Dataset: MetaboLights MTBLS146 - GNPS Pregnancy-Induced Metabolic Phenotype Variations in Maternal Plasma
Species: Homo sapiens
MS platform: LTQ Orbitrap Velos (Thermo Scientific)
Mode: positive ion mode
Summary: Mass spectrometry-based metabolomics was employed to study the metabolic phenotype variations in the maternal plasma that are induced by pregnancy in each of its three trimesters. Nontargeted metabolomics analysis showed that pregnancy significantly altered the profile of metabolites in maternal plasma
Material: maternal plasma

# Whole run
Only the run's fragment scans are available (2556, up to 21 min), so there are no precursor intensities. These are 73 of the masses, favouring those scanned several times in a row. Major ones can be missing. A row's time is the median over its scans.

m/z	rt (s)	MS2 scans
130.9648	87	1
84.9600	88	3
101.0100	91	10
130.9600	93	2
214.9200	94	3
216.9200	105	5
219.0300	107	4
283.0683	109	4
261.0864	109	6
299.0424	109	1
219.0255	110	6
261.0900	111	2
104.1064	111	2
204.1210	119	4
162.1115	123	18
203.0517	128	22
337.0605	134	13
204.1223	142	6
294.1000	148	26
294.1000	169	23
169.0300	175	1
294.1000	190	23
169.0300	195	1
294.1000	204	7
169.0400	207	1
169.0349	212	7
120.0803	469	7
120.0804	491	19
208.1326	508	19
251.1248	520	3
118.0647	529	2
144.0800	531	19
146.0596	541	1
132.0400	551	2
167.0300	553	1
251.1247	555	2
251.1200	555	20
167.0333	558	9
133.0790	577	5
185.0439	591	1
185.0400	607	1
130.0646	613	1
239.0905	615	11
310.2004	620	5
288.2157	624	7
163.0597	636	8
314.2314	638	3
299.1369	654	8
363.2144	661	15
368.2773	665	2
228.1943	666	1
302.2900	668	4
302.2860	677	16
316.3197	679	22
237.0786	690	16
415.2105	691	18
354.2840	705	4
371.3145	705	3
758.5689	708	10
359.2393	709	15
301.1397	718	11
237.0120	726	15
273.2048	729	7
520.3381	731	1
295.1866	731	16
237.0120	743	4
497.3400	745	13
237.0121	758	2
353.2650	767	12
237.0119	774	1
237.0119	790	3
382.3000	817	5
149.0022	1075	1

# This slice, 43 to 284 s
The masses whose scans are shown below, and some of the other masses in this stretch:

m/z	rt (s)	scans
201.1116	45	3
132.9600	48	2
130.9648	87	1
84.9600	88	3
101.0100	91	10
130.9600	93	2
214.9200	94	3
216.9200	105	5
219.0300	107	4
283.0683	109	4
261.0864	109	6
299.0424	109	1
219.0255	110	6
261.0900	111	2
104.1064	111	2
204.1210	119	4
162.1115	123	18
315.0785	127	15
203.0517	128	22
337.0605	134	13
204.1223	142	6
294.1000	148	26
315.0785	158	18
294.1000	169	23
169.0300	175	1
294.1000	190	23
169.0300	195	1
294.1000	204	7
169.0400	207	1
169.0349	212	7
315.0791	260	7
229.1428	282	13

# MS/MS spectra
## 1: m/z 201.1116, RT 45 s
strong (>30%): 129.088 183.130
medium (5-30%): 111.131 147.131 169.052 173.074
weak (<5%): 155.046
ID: Best ion formula, uncertain: C10H17O4+. A better scan would help confirm this. Some main peaks are unassigned, so the spectrum may be mixed.

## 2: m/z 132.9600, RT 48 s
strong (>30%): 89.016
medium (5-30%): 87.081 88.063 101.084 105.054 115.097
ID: Reads as inorganic or metal-containing ion. A better scan would help confirm this.

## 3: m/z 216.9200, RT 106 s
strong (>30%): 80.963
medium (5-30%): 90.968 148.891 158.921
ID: Reads as inorganic or metal-containing ion.

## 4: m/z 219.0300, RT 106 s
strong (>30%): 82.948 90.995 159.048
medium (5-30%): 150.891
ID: Reads as inorganic or metal-containing ion. A better scan would help confirm this.

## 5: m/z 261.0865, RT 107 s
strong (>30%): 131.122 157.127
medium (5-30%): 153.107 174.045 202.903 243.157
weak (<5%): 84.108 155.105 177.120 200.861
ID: Ion formula C8H18N2NaO4S+; adduct and structure open. A better scan would help confirm this. Some main peaks are unassigned, so the spectrum may be mixed.

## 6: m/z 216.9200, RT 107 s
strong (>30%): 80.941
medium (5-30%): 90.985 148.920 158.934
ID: Reads as inorganic or metal-containing ion.

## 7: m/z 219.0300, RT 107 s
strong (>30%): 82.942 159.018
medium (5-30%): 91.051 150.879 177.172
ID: Reads as inorganic or metal-containing ion. A better scan would help confirm this.

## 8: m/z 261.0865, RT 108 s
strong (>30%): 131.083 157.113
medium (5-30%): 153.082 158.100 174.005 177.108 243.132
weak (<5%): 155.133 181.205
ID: Ion formula C8H18N2NaO4S+; adduct and structure open. A better scan would help confirm this. Some main peaks are unassigned, so the spectrum may be mixed.

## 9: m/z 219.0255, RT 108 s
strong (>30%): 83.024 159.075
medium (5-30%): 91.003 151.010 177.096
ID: Reads as inorganic or metal-containing ion. A better scan would help confirm this.

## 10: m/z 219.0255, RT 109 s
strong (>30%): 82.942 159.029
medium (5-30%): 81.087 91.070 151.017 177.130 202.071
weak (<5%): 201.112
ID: Reads as inorganic or metal-containing ion. A better scan would help confirm this.

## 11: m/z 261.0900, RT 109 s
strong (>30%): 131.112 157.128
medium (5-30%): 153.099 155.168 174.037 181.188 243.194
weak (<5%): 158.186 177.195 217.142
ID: Ion formula C8H18N2NaO4S+; adduct and structure open. A better scan would help confirm this. Some main peaks are unassigned, so the spectrum may be mixed.

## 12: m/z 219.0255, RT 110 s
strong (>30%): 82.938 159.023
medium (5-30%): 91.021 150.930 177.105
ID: Reads as inorganic or metal-containing ion. A better scan would help confirm this.

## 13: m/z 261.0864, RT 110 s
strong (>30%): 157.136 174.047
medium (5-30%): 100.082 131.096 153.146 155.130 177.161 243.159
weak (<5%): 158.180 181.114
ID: Ion formula C8H18N2NaO4S+; adduct and structure open. A better scan would help confirm this. Some main peaks are unassigned, so the spectrum may be mixed.

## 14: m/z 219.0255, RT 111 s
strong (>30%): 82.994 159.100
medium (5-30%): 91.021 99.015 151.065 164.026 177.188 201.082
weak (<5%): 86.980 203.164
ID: Reads as inorganic or metal-containing ion. A better scan would help confirm this.

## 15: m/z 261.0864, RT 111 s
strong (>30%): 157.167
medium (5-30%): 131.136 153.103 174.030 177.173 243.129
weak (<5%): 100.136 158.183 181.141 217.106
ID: Ion formula C8H18N2NaO4S+; adduct and structure open. A better scan would help confirm this. Some main peaks are unassigned, so the spectrum may be mixed.

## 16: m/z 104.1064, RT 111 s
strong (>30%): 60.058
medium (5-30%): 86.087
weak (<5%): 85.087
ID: Best ion formula, uncertain: C5H14NO+. A better scan would help confirm this.

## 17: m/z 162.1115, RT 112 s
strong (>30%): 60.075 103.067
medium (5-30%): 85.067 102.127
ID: Best ion formula, uncertain: C7H16NO3+. A better scan would help confirm this. Some main peaks are unassigned, so the spectrum may be mixed.

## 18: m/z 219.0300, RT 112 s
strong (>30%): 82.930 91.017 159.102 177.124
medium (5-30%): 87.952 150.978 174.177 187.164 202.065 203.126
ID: Reads as inorganic or metal-containing ion. A better scan would help confirm this.

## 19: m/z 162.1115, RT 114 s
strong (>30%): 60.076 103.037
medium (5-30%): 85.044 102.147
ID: Best ion formula, uncertain: C7H16NO3+. A better scan would help confirm this. Some main peaks are unassigned, so the spectrum may be mixed.

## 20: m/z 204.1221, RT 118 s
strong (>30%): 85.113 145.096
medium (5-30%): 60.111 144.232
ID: Ion formula C9H18NO4+; adduct and structure open. A better scan would help confirm this. Some main peaks are unassigned, so the spectrum may be mixed.

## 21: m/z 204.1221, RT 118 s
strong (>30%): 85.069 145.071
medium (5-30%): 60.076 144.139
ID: Ion formula C9H18NO4+; adduct and structure open. A better scan would help confirm this. Some main peaks are unassigned, so the spectrum may be mixed.

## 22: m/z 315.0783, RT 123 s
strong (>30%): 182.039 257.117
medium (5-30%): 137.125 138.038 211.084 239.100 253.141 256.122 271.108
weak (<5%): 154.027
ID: Best ion formula, uncertain: C10H16N2NaO8+. A better scan would help confirm this. Some main peaks are unassigned, so the spectrum may be mixed.

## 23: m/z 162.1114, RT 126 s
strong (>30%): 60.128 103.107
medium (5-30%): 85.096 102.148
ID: Best ion formula, uncertain: C7H16NO3+. A better scan would help confirm this. Some main peaks are unassigned, so the spectrum may be mixed.

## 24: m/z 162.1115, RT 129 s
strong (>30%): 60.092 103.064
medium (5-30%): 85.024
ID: Best ion formula, uncertain: C7H16NO3+. A better scan would help confirm this. Some main peaks are unassigned, so the spectrum may be mixed.

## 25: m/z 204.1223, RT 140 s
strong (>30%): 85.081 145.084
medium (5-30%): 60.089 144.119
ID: Ion formula C9H18NO4+; adduct and structure open. A better scan would help confirm this. Some main peaks are unassigned, so the spectrum may be mixed.

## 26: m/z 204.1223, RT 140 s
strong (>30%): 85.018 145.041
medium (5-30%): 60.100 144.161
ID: Ion formula C9H18NO4+; adduct and structure open. A better scan would help confirm this. Some main peaks are unassigned, so the spectrum may be mixed.

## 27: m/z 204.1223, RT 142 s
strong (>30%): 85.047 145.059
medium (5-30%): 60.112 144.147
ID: Ion formula C9H18NO4+; adduct and structure open. A better scan would help confirm this. Some main peaks are unassigned, so the spectrum may be mixed.

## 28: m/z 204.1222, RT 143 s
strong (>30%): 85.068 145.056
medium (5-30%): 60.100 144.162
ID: Ion formula C9H18NO4+; adduct and structure open. A better scan would help confirm this. Some main peaks are unassigned, so the spectrum may be mixed.

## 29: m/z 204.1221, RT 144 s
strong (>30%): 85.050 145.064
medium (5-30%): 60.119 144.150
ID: Ion formula C9H18NO4+; adduct and structure open. A better scan would help confirm this.

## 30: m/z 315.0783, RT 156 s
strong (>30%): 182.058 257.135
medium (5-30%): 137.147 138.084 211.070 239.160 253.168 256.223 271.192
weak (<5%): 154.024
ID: Best ion formula, uncertain: C10H16N2NaO8+. A better scan would help confirm this. Some main peaks are unassigned, so the spectrum may be mixed.

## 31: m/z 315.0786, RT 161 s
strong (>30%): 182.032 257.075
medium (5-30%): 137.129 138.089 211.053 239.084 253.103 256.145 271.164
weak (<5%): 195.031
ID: EDTA, O=C(O)CN(CCN(CC(=O)O)CC(=O)O)CC(=O)O; C10H16N2O8, [M+Na]+. No standard was run.
Chance of each structure for C10H16N2O8 [M+Na]+: EDTA, O=C(O)CN(CCN(CC(=O)O)CC(=O)O)CC(=O)O: 1.00 | something else: 0.00
Assigned peaks: m/z 138.089 C6H13NNaO+ | m/z 195.031 C9H7O5+

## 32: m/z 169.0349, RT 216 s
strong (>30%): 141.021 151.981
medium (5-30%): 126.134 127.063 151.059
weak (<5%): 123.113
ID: Best ion formula, uncertain: C5H5N4O3+. A better scan would help confirm this. Some main peaks are unassigned, so the spectrum may be mixed.

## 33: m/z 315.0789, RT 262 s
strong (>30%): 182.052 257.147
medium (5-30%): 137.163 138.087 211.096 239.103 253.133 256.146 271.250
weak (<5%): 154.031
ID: Ion formula C10H16N2NaO8+; adduct and structure open. A better scan would help confirm this. Some main peaks are unassigned, so the spectrum may be mixed.

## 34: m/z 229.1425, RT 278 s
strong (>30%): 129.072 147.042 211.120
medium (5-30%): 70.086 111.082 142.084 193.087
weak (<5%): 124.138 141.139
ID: Ion formula C12H21O4+; adduct and structure open. A better scan would help confirm this. Some main peaks are unassigned, so the spectrum may be mixed.

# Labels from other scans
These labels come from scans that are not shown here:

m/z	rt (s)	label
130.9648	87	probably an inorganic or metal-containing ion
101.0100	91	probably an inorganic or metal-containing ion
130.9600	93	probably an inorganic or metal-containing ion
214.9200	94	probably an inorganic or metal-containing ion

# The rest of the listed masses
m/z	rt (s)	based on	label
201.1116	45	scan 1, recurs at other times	tentatively C10H17O4+ (the spectrum may be mixed) (perhaps background, or a peak's tail)
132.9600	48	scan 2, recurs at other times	probably an inorganic or metal-containing ion (perhaps background, or a peak's tail)
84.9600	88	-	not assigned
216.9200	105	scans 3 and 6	probably an inorganic or metal-containing ion
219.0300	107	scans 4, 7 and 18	probably an inorganic or metal-containing ion
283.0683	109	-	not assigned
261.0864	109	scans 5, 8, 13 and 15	probably C8H18N2NaO4S+ (the spectrum may be mixed)
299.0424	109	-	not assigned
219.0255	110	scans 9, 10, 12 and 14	probably an inorganic or metal-containing ion
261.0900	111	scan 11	probably C8H18N2NaO4S+ (the spectrum may be mixed)
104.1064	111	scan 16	tentatively C5H14NO+
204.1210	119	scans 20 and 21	probably C9H18NO4+ (the spectrum may be mixed)
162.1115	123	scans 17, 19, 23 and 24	tentatively C7H16NO3+ (the spectrum may be mixed)
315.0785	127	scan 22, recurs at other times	tentatively C10H16N2NaO8+ (the spectrum may be mixed) (perhaps background, or a peak's tail)
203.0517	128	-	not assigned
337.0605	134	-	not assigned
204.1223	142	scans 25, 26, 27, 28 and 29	probably C9H18NO4+ (the spectrum may be mixed)
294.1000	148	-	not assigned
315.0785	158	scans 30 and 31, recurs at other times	EDTA, C10H16N2O8 [M+Na]+, usually a lab contaminant (perhaps background, or a peak's tail)
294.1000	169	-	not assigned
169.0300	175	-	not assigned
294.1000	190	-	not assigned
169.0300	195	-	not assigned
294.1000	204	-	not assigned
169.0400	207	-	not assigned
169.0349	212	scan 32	tentatively C5H5N4O3+ (the spectrum may be mixed)
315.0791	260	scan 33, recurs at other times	probably C10H16N2NaO8+ (the spectrum may be mixed) (perhaps background, or a peak's tail)
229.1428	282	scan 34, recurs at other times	probably C12H21O4+ (the spectrum may be mixed) (perhaps background, or a peak's tail)